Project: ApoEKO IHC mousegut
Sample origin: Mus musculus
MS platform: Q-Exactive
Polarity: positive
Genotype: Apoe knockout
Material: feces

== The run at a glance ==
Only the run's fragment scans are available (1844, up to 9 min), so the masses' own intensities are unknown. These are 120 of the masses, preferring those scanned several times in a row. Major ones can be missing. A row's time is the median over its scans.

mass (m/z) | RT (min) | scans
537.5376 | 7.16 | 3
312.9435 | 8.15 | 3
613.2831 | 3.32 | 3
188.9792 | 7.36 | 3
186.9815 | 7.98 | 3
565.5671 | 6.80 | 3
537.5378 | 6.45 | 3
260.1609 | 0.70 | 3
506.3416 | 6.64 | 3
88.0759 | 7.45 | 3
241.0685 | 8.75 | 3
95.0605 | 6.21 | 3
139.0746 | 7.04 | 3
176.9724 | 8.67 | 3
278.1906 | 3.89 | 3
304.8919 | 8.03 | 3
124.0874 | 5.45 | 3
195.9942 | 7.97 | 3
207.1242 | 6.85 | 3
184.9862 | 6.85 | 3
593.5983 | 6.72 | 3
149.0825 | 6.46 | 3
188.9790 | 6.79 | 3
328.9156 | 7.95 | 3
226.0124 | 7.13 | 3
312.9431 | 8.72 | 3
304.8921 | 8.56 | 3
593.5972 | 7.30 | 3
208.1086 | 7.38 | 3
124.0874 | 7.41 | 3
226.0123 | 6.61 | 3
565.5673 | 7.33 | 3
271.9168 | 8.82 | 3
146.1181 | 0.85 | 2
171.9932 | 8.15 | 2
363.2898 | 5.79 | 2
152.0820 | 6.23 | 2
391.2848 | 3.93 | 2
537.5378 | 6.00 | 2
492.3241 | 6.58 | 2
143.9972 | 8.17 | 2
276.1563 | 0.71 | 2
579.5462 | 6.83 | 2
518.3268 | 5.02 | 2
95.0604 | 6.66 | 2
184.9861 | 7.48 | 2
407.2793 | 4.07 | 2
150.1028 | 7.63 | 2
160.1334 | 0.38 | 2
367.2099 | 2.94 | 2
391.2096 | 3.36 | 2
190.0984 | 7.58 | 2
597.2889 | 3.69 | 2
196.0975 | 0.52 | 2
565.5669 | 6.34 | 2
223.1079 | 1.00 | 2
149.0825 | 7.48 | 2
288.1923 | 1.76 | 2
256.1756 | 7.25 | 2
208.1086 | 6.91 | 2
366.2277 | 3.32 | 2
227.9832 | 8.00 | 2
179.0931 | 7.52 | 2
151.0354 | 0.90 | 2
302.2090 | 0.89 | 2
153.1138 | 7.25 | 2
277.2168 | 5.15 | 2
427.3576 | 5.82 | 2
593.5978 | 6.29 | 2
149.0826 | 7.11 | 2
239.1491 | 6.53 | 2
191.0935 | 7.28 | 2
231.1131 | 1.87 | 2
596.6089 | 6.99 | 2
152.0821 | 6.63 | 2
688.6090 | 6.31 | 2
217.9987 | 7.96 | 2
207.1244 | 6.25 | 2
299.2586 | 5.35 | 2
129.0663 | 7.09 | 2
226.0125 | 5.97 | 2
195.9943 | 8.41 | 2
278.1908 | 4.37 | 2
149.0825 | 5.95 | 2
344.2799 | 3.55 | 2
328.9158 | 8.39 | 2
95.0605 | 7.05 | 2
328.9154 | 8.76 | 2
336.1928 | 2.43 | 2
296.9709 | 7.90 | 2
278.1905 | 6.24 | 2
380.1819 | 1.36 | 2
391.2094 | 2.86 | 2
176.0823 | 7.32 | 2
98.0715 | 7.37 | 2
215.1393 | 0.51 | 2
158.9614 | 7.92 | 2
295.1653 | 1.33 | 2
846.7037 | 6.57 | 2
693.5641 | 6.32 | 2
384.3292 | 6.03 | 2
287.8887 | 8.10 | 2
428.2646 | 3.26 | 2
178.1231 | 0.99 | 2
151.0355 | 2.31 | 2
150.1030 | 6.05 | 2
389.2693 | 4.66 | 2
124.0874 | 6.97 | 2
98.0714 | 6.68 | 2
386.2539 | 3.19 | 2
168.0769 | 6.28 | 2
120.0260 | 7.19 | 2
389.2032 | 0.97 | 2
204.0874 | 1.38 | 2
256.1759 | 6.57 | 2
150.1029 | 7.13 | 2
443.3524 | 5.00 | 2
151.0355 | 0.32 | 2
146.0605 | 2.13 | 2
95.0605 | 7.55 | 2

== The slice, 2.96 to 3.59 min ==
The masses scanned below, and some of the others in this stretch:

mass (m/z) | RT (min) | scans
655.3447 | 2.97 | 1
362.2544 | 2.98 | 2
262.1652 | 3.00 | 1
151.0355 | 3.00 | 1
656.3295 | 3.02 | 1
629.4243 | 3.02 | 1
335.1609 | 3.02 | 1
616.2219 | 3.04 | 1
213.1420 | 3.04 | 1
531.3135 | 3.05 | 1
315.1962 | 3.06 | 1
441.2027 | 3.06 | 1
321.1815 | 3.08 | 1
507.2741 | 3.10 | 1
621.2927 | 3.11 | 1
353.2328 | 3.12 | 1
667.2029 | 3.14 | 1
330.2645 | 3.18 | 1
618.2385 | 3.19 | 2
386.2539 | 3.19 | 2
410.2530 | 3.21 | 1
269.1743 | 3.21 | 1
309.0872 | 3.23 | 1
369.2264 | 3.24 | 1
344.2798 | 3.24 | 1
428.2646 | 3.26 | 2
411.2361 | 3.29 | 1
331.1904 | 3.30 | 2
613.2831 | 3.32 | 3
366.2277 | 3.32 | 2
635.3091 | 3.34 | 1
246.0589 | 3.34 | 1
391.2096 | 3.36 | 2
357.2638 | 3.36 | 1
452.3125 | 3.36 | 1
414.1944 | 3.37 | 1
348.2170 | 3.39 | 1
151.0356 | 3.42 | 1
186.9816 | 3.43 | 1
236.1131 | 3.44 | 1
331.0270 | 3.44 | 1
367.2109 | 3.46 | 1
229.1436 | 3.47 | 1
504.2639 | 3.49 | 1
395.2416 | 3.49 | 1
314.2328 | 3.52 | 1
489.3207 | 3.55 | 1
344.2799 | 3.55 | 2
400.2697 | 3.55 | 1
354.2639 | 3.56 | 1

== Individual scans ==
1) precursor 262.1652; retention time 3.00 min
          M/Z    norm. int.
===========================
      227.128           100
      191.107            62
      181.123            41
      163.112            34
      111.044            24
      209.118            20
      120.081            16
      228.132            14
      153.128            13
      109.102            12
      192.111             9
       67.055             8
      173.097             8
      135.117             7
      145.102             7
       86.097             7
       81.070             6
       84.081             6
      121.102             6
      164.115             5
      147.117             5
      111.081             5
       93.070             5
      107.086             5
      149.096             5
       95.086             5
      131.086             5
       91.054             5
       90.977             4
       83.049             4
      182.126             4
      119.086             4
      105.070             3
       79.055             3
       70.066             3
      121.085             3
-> The ion is C12H24NO5+. (p = 1.00).
Peak formulas, by exact mass: 67.055: C5H7+ | 81.070: C6H9+ | 83.049: C5H7O+ | 91.054: C7H7+ | 93.070: C7H9+ | 95.086: C7H11+ | 107.086: C8H11+ | 109.102: C8H13+ | 111.044: C6H7O2+ | 111.081: C7H11O+ | 121.102: C9H13+ | 131.086: C10H11+ | 135.117: C10H15+ | 145.102: C11H13+ | 147.117: C11H15+ | 149.096: C10H13O+ | 153.128: C10H17O+ | 163.112: C11H15O+ | 173.097: C12H13O+ | 181.123: C11H17O2+ | 191.107: C12H15O2+ | 209.118: C12H17O3+ | 227.128: C12H19O4+

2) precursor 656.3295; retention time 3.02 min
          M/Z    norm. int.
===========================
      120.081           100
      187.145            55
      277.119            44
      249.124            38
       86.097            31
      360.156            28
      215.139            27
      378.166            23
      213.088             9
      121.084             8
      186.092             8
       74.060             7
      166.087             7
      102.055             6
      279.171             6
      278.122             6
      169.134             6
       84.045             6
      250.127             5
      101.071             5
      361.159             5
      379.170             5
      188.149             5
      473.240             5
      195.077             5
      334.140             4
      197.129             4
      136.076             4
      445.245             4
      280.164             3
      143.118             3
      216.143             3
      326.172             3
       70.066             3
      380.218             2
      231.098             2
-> Likely formula C33H45N5O9 ([M+H]+, ion C33H46N5O9+). (p = 1.00).
Possible structures for C33H45N5O9 [M+H]+ (probability): 0.07 CCC(C)C(NC(=O)C(NC(=O)C(CCC(=O)O)NC(=O)C(N)Cc1ccccc1)C(C)O)C(=O)NC(Cc1ccccc1)C(=O)O (in silico) | 0.06 CC(C)CC(NC(=O)C(NC(=O)C(CCC(=O)O)NC(=O)C(N)Cc1ccccc1)C(C)O)C(=O)NC(Cc1ccccc1)C(=O)O (in silico) | 0.87 other
Peak formulas, by exact mass: 74.060: C3H8NO+ | 84.045: C4H6NO+ | 86.097: C5H12N+ | 101.071: C4H9N2O+ | 102.055: C4H8NO2+ | 120.081: C8H10N+ | 136.076: C8H10NO+ | 166.087: C9H12NO2+ | 169.134: C9H17N2O+ | 186.092: C12H12NO+ | 187.145: C9H19N2O2+ | 195.077: C9H11N2O3+ | 197.129: C10H17N2O2+ | 213.088: C9H13N2O4+ | 215.139: C10H19N2O3+ | 249.124: C13H17N2O3+ | 277.119: C14H17N2O4+ | 279.171: C15H23N2O3+ | 334.140: C16H20N3O5+ | 360.156: C18H22N3O5+ | 378.166: C18H24N3O6+ | 473.240: C24H33N4O6+

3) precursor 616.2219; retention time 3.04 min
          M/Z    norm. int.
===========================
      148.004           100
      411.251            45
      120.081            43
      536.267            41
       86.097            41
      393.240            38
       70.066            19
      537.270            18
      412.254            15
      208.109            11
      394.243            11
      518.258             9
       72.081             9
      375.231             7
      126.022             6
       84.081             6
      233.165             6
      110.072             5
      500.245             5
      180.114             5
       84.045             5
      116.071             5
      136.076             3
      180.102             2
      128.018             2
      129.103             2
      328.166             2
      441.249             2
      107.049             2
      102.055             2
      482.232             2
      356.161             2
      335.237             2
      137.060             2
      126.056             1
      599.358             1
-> Likely formula C26H43NO10S2 ([M+Na]+, ion C26H43NNaO10S2+). (p = 0.98).
Peak formulas, by exact mass: 70.066: C4H8N+ | 72.081: C4H10N+ | 84.045: C4H6NO+ | 84.081: C5H10N+ | 86.097: C5H12N+ | 116.071: C5H10NO2+ | 120.081: C8H10N+ | 126.022: C2H8NO3S+ | 148.004: C2H7NNaO3S+ | 411.251: C24H36NaO4+ | 518.258: C26H41NNaO6S+ | 536.267: C26H43NNaO7S+

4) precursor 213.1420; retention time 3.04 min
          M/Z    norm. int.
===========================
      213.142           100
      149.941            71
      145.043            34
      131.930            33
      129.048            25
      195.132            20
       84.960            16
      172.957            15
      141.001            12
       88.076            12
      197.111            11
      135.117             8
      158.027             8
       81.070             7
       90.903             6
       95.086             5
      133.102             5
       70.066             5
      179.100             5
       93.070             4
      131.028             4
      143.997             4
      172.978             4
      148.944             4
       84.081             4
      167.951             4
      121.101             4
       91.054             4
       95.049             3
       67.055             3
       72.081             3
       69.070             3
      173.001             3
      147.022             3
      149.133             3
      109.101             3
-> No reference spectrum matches. No formula scored well. Mass differences fit H2O to 195.132. Low-mass fragments fit 135.117 C10H15+, 121.101 C9H13+, 95.086 C7H11+, 93.070 C7H9+, 84.081 C5H10N+, 81.070 C6H9+, 70.066 C4H8N+.

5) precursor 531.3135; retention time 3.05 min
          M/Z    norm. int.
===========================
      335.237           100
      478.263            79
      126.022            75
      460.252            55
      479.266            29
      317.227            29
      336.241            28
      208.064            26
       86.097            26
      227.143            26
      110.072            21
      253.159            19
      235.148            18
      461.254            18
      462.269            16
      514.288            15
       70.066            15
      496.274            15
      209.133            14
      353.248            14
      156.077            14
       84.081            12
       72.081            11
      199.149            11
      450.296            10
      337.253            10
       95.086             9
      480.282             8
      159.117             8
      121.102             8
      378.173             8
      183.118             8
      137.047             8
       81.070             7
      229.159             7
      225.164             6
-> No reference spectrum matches. No formula scored well. Mass differences fit NH3 to 514.288. Low-mass fragments fit 159.117 C12H15+, 156.077 C6H10N3O2+, 137.047 C5H5N4O+, 121.102 C9H13+, 110.072 C5H8N3+, 95.086 C7H11+, 86.097 C5H12N+, 84.081 C5H10N+, 81.070 C6H9+, 72.081 C4H10N+, 70.066 C4H8N+. Commonly read as 110.072 (histidine immonium), 86.097 (leucine or isoleucine immonium), though other structures fit.

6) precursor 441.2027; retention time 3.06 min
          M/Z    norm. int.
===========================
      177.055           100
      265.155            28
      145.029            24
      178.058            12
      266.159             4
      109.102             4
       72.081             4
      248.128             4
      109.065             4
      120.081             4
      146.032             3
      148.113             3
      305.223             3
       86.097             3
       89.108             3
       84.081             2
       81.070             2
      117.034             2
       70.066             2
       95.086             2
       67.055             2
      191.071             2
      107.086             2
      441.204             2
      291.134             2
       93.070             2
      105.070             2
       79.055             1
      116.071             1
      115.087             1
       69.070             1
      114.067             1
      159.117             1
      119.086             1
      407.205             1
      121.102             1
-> C24H28N2O6, [M+H]+: Diferuloyl putrescine or an isomer (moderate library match). COc1cc(C=CC(=O)NCCCCNC(=O)C=Cc2ccc(O)c(OC)c2)ccc1O.
Peak formulas, by exact mass: 115.087: C5H11N2O+ | 117.034: C8H5O+ | 145.029: C9H5O2+ | 177.055: C10H9O3+ | 248.128: C14H18NO3+ | 265.155: C14H21N2O3+ | 441.204: C24H29N2O6+ precursor

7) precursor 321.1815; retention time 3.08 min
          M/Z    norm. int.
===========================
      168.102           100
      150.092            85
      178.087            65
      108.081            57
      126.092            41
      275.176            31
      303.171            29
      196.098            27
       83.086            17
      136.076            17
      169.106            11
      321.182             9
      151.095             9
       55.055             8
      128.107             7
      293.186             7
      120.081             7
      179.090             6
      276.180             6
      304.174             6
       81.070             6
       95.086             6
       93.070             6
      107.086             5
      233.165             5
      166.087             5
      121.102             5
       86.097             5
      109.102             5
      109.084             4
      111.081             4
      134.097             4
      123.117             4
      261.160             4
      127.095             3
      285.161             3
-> Likely formula C17H24N2O4 ([M+H]+, ion C17H25N2O4+). (p = 0.91).
Peak formulas, by exact mass: 55.055: C4H7+ | 81.070: C6H9+ | 83.086: C6H11+ | 86.097: C5H12N+ | 93.070: C7H9+ | 95.086: C7H11+ | 107.086: C8H11+ | 108.081: C7H10N+ | 109.102: C8H13+ | 111.081: C7H11O+ | 120.081: C8H10N+ | 121.102: C9H13+ | 123.117: C9H15+ | 126.092: C7H12NO+ | 128.107: C7H14NO+ | 134.097: C9H12N+ | 136.076: C8H10NO+ | 150.092: C9H12NO+ | 166.087: C9H12NO2+ | 168.102: C9H14NO2+ | 178.087: C10H12NO2+ | 196.098: C10H14NO3+ | 233.165: C14H21N2O+ | 275.176: C16H23N2O2+ | 293.186: C16H25N2O3+ | 303.171: C17H23N2O3+ | 321.182: C17H25N2O4+ precursor

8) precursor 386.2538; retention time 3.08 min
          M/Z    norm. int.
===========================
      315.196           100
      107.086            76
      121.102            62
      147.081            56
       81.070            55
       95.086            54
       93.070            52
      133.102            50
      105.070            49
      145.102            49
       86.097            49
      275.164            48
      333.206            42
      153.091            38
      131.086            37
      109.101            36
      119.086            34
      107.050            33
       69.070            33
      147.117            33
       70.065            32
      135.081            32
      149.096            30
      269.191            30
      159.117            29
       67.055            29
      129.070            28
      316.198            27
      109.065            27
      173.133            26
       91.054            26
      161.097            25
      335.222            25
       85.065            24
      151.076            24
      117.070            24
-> The ion is C20H36NO6+. (p = 0.95).
Peak formulas, by exact mass: 67.055: C5H7+ | 69.070: C5H9+ | 81.070: C6H9+ | 85.065: C5H9O+ | 91.054: C7H7+ | 93.070: C7H9+ | 95.086: C7H11+ | 105.070: C8H9+ | 107.050: C7H7O+ | 107.086: C8H11+ | 109.065: C7H9O+ | 109.101: C8H13+ | 117.070: C9H9+ | 119.086: C9H11+ | 121.102: C9H13+ | 129.070: C10H9+ | 131.086: C10H11+ | 133.102: C10H13+ | 135.081: C9H11O+ | 145.102: C11H13+ | 147.081: C10H11O+ | 147.117: C11H15+ | 149.096: C10H13O+ | 151.076: C9H11O2+ | 153.091: C9H13O2+ | 159.117: C12H15+ | 161.097: C11H13O+ | 173.133: C13H17+ | 269.191: C19H25O+ | 275.164: C17H23O3+ | 315.196: C20H27O3+ | 333.206: C20H29O4+

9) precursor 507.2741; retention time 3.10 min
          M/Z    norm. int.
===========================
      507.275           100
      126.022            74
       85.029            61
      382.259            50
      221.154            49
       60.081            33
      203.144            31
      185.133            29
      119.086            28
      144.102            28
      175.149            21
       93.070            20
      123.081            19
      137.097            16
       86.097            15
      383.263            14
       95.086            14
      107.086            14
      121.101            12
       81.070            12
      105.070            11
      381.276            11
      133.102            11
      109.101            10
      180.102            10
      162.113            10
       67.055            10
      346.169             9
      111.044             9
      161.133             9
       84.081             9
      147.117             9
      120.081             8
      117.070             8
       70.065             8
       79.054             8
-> Likely formula C23H42N2O8S ([M+H]+, ion C23H43N2O8S+). (p = 0.77).
Possible structures for C23H42N2O8S [M+H]+ (probability): 0.11 C[N+](C)(C)CC(CC(=O)[O-])OC(=O)CCCCCCCC=CCCCC(=O)NCCS(=O)(=O)O (in silico) | 0.89 other
Peak formulas, by exact mass: 60.081: C3H10N+ | 67.055: C5H7+ | 70.065: C4H8N+ | 79.054: C6H7+ | 81.070: C6H9+ | 84.081: C5H10N+ | 85.029: C4H5O2+ | 86.097: C5H12N+ | 93.070: C7H9+ | 95.086: C7H11+ | 105.070: C8H9+ | 107.086: C8H11+ | 109.101: C8H13+ | 111.044: C6H7O2+ | 117.070: C9H9+ | 119.086: C9H11+ | 120.081: C8H10N+ | 121.101: C9H13+ | 123.081: C8H11O+ | 126.022: C2H8NO3S+ | 133.102: C10H13+ | 137.097: C9H13O+ | 144.102: C7H14NO2+ | 147.117: C11H15+ | 161.133: C12H17+ | 162.113: C7H16NO3+ | 175.149: C13H19+ | 180.102: C10H14NO2+ | 185.133: C14H17+ | 203.144: C14H19O+ | 221.154: C14H21O2+ | 346.169: C16H28NO5S+ | 381.276: C21H37N2O4+ | 382.259: C21H36NO5+ | 507.275: C23H43N2O8S+ precursor

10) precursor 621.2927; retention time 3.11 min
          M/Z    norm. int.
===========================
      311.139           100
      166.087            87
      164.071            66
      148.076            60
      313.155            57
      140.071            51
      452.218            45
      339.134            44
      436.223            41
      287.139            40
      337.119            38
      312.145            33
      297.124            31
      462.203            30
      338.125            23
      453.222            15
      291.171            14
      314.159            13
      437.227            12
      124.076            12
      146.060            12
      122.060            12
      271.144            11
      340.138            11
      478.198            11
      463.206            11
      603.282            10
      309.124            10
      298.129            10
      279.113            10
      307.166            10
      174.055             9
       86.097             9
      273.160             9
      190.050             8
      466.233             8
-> Likely formula C33H40N4O8 ([M+H]+, ion C33H41N4O8+). (p = 0.98). Likely class: Tetrapyrroles and derivatives.
Peak formulas, by exact mass: 86.097: C5H12N+ | 122.060: C7H8NO+ | 124.076: C7H10NO+ | 140.071: C7H10NO2+ | 146.060: C9H8NO+ | 148.076: C9H10NO+ | 164.071: C9H10NO2+ | 166.087: C9H12NO2+ | 174.055: C10H8NO2+ | 190.050: C10H8NO3+ | 271.144: C16H19N2O2+ | 273.160: C16H21N2O2+ | 279.113: C17H15N2O2+ | 287.139: C16H19N2O3+ | 291.171: C16H23N2O3+ | 297.124: C17H17N2O3+ | 307.166: C16H23N2O4+ | 309.124: C18H17N2O3+ | 311.139: C18H19N2O3+ | 313.155: C18H21N2O3+ | 337.119: C19H17N2O4+ | 338.125: C16H20NO7+ | 339.134: C19H19N2O4+ | 436.223: C25H30N3O4+ | 452.218: C25H30N3O5+ | 462.203: C26H28N3O5+ | 478.198: C26H28N3O6+ | 603.282: C33H39N4O7+

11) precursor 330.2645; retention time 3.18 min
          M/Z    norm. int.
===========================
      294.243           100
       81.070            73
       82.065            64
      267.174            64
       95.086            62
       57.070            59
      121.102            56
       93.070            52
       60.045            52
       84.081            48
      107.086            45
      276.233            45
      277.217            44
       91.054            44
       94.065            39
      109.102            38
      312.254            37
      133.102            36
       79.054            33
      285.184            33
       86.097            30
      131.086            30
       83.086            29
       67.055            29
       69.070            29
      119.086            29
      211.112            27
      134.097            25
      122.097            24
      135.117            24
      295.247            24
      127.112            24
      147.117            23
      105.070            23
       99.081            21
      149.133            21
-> Ion formula probably C18H36NO4+. (p = 0.50).
Peak formulas, by exact mass: 57.070: C4H9+ | 60.045: C2H6NO+ | 67.055: C5H7+ | 69.070: C5H9+ | 79.054: C6H7+ | 81.070: C6H9+ | 82.065: C5H8N+ | 83.086: C6H11+ | 84.081: C5H10N+ | 86.097: C5H12N+ | 91.054: C7H7+ | 93.070: C7H9+ | 94.065: C6H8N+ | 95.086: C7H11+ | 99.081: C6H11O+ | 105.070: C8H9+ | 107.086: C8H11+ | 109.102: C8H13+ | 119.086: C9H11+ | 121.102: C9H13+ | 122.097: C8H12N+ | 127.112: C8H15O+ | 131.086: C10H11+ | 133.102: C10H13+ | 134.097: C9H12N+ | 135.117: C10H15+ | 147.117: C11H15+ | 149.133: C11H17+ | 276.233: C18H30NO+ | 277.217: C18H29O2+ | 294.243: C18H32NO2+ | 312.254: C18H34NO3+

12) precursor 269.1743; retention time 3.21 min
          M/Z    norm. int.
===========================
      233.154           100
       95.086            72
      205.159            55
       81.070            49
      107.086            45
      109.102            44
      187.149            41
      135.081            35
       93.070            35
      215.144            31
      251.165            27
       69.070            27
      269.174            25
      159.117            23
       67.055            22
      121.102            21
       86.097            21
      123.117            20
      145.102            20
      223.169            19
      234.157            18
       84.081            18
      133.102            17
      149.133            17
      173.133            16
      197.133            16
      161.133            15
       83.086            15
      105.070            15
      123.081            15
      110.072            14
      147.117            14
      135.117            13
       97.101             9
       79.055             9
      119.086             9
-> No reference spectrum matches. No formula scored well. Mass differences fit H2O to 251.165, 2 H2O to 233.154, 3 H2O to 215.144, CH2O2 + H2O to 205.159. Low-mass fragments fit 161.133 C12H17+, 149.133 C11H17+, 147.117 C11H15+, 135.117 C10H15+, 135.081 C9H11O+, 133.102 C10H13+, 123.117 C9H15+, 123.081 C8H11O+, 121.102 C9H13+, 119.086 C9H11+, 110.072 C5H8N3+, 109.102 C8H13+, 107.086 C8H11+, 105.070 C8H9+, 97.101 C7H13+, 95.086 C7H11+, 93.070 C7H9+, 86.097 C5H12N+, 84.081 C5H10N+, 83.086 C6H11+, 81.070 C6H9+, 79.055 C6H7+, 69.070 C5H9+, 67.055 C5H7+. Commonly read as 86.097 (leucine or isoleucine immonium), 84.081 (lysine or pipecolate immonium), though other structures fit.

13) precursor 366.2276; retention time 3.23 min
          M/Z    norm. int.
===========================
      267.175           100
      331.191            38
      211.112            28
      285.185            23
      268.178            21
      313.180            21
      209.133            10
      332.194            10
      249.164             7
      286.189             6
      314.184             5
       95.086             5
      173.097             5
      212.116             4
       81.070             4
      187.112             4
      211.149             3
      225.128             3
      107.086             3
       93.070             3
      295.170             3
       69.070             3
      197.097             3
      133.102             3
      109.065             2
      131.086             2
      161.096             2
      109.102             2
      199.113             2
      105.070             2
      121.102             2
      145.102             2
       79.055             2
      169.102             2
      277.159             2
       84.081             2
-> Likely formula C20H28O5 ([M+NH4]+, ion C20H32NO5+). (p = 0.94). Likely class: Prenol lipids.
Peak formulas, by exact mass: 81.070: C6H9+ | 95.086: C7H11+ | 173.097: C12H13O+ | 249.164: C19H21+ | 267.175: C19H23O+ | 285.185: C19H25O2+ | 313.180: C20H25O3+ | 331.191: C20H27O4+

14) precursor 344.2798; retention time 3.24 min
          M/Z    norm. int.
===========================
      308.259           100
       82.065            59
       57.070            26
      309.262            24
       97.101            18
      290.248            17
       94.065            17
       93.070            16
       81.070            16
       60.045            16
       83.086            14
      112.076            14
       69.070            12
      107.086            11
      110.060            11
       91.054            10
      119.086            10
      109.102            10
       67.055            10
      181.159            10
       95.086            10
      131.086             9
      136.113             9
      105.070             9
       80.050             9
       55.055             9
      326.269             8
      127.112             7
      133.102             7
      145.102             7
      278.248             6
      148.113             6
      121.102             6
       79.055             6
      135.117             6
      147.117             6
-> The ion is C19H38NO4+. (p = 0.99).
Peak formulas, by exact mass: 55.055: C4H7+ | 57.070: C4H9+ | 60.045: C2H6NO+ | 67.055: C5H7+ | 69.070: C5H9+ | 79.055: C6H7+ | 80.050: C5H6N+ | 81.070: C6H9+ | 82.065: C5H8N+ | 83.086: C6H11+ | 91.054: C7H7+ | 93.070: C7H9+ | 94.065: C6H8N+ | 95.086: C7H11+ | 97.101: C7H13+ | 105.070: C8H9+ | 107.086: C8H11+ | 109.102: C8H13+ | 110.060: C6H8NO+ | 112.076: C6H10NO+ | 119.086: C9H11+ | 121.102: C9H13+ | 127.112: C8H15O+ | 131.086: C10H11+ | 133.102: C10H13+ | 135.117: C10H15+ | 136.113: C9H14N+ | 145.102: C11H13+ | 147.117: C11H15+ | 148.113: C10H14N+ | 181.159: C12H21O+ | 278.248: C18H32NO+ | 290.248: C19H32NO+ | 308.259: C19H34NO2+ | 326.269: C19H36NO3+

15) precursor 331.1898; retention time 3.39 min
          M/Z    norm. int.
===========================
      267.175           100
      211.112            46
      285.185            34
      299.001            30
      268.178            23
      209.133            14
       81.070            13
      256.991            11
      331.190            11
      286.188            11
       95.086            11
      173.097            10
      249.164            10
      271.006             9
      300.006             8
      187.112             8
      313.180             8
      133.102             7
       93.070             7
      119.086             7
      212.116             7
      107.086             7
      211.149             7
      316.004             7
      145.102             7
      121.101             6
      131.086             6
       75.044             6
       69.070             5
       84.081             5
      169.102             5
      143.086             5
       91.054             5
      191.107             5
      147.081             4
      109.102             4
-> Comes out with scan 13, and the two masses fit one molecule, C20H28O5, as [M+NH4]+ there and [M+H-H2O]+ here. Going by this scan only: Tentatively 15-Hydroxy-7-oxodehydroabietic acid, CC(C)(O)c1ccc2c(c1)C(=O)CC1C(C)(C(=O)O)CCCC21C or a related isomer (C20H26O4, [M+H]+). (p = 0.65).
Possible structures for C20H26O4 [M+H]+ (probability): 0.24 15-Hydroxy-7-oxodehydroabietic acid, CC(C)(O)c1ccc2c(c1)C(=O)CC1C(C)(C(=O)O)CCCC21C | 0.12 C=C(CO)c1ccc2c(c1)C(O)CC1C(C)(C(=O)O)CCCC21C | 0.64 other
Peak formulas, by exact mass: 69.070: C5H9+ | 75.044: C3H7O2+ | 81.070: C6H9+ | 91.054: C7H7+ | 93.070: C7H9+ | 95.086: C7H11+ | 107.086: C8H11+ | 109.102: C8H13+ | 119.086: C9H11+ | 121.101: C9H13+ | 131.086: C10H11+ | 133.102: C10H13+ | 143.086: C11H11+ | 145.102: C11H13+ | 147.081: C10H11O+ | 169.102: C13H13+ | 173.097: C12H13O+ | 187.112: C13H15O+ | 191.107: C12H15O2+ | 209.133: C16H17+ | 211.112: C15H15O+ | 211.149: C16H19+ | 249.164: C19H21+ | 267.175: C19H23O+ | 285.185: C19H25O2+ | 313.180: C20H25O3+ | 331.190: C20H27O4+ precursor

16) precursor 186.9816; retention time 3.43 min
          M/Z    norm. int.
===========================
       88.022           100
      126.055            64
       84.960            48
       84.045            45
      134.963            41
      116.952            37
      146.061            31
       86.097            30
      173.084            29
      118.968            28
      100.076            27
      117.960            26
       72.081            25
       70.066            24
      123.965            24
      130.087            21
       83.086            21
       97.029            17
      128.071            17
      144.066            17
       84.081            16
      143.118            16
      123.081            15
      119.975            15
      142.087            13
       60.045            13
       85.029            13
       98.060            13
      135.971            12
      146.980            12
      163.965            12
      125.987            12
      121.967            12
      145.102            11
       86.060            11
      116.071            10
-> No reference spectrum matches. No formula scored well.

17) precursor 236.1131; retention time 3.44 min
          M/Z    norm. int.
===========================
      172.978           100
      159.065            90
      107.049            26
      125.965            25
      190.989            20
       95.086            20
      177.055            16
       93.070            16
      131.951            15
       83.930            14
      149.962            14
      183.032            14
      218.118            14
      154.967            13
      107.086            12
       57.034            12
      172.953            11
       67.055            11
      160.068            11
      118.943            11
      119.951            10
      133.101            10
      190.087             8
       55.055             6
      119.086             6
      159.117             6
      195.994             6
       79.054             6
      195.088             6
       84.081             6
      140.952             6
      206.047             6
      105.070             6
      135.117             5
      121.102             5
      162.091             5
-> Ion formula probably C9H18NO6+. Much of the strong signal is not assigned to this ion.

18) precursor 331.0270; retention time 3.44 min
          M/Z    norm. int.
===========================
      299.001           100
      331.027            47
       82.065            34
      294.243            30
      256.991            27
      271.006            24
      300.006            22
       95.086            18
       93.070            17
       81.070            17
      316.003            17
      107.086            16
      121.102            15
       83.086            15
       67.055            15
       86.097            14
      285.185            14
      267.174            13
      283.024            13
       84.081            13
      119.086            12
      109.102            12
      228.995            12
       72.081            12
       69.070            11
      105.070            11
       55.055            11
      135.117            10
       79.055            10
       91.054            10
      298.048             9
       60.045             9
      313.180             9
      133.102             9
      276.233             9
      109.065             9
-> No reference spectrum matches. Ranked ion formulas (unconfirmed): C11H12ClN4O4S+, score 0.09. Mass differences fit CH4O to 299.001, CH4S to 283.024, C2H4O2 to 271.006. Low-mass fragments fit 121.102 C9H13+, 119.086 C9H11+, 109.102 C8H13+, 109.065 C7H9O+, 107.086 C8H11+, 105.070 C8H9+, 95.086 C7H11+, 93.070 C7H9+, 91.054 C7H7+, 86.097 C5H12N+, 84.081 C5H10N+, 83.086 C6H11+, 82.065 C5H8N+, 81.070 C6H9+, 79.055 C6H7+, 72.081 C4H10N+, 69.070 C5H9+, 67.055 C5H7+, 60.045 C2H6NO+, 55.055 C4H7+.

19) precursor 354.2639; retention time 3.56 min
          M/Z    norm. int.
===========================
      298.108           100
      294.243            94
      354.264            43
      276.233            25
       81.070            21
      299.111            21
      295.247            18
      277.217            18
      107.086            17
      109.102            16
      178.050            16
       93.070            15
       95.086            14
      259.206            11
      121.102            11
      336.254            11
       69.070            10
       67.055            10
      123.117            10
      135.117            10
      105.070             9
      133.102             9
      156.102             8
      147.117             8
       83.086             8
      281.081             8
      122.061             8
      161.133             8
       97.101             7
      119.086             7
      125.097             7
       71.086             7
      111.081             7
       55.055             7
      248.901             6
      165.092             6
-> The ion is C20H36NO4+. (p = 0.99).
Peak formulas, by exact mass: 55.055: C4H7+ | 67.055: C5H7+ | 69.070: C5H9+ | 71.086: C5H11+ | 81.070: C6H9+ | 83.086: C6H11+ | 93.070: C7H9+ | 95.086: C7H11+ | 97.101: C7H13+ | 105.070: C8H9+ | 107.086: C8H11+ | 109.102: C8H13+ | 111.081: C7H11O+ | 119.086: C9H11+ | 121.102: C9H13+ | 122.061: C7H8NO+ | 123.117: C9H15+ | 125.097: C8H13O+ | 133.102: C10H13+ | 135.117: C10H15+ | 147.117: C11H15+ | 156.102: C8H14NO2+ | 161.133: C12H17+ | 165.092: C10H13O2+ | 259.206: C18H27O+ | 276.233: C18H30NO+ | 277.217: C18H29O2+ | 294.243: C18H32NO2+ | 336.254: C20H34NO3+ | 354.264: C20H36NO4+ precursor

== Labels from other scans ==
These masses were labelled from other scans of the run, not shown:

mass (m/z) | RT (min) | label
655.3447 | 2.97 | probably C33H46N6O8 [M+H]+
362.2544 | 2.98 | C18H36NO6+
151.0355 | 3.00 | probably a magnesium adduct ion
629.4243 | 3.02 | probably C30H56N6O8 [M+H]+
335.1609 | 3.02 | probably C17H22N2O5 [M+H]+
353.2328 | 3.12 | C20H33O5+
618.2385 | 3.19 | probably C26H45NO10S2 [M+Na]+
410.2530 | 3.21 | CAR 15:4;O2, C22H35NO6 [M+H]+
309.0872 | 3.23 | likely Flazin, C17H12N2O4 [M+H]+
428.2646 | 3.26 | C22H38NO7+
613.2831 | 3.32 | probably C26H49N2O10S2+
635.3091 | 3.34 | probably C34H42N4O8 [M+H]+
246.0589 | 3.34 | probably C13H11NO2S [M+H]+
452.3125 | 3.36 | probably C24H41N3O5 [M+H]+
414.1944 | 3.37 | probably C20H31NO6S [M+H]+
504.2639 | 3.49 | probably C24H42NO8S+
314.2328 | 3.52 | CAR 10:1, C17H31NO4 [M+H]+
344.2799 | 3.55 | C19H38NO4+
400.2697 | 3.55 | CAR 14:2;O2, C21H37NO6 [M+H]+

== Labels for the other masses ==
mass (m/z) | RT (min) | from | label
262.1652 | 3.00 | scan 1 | C12H24NO5+
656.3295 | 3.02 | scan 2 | probably C33H45N5O9 [M+H]+
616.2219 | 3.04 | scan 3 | probably C26H43NO10S2 [M+Na]+
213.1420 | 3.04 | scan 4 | unknown
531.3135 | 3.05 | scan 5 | unknown
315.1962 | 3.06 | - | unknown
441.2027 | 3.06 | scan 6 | tentatively Diferuloyl putrescine or an isomer, C24H28N2O6 [M+H]+
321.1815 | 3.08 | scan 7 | probably C17H24N2O4 [M+H]+
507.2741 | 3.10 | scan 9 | probably C23H42N2O8S [M+H]+
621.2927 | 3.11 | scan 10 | probably C33H40N4O8 [M+H]+
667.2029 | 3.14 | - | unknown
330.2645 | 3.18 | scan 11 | tentatively C18H36NO4+
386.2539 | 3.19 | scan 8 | C20H36NO6+
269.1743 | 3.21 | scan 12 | unknown
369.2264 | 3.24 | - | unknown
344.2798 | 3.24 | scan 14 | C19H38NO4+
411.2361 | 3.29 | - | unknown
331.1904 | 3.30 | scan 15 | tentatively 15-Hydroxy-7-oxodehydroabietic acid or an isomer, C20H26O4 [M+H]+
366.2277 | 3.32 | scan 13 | probably C20H28O5 [M+NH4]+
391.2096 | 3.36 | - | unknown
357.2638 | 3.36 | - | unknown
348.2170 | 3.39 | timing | probably [M+NH4]+ of the molecule that gives 331.1904 (tentatively 15-Hydroxy-7-oxodehydroabietic acid or an isomer)
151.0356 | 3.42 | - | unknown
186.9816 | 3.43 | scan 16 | unknown
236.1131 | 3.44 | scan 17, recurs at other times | tentatively C9H18NO6+ (the spectrum may be mixed) (perhaps background, or a peak's tail)
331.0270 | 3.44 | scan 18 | unknown
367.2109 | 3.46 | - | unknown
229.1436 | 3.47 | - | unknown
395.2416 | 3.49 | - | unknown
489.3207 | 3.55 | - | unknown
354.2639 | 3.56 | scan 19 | C20H36NO4+

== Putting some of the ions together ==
- At 3.30 min, 2 masses probably come from one molecule, tentatively 15-Hydroxy-7-oxodehydroabietic acid or an isomer (C20H26O4): 331.1904 [M+H]+ and 348.2170 [M+NH4]+.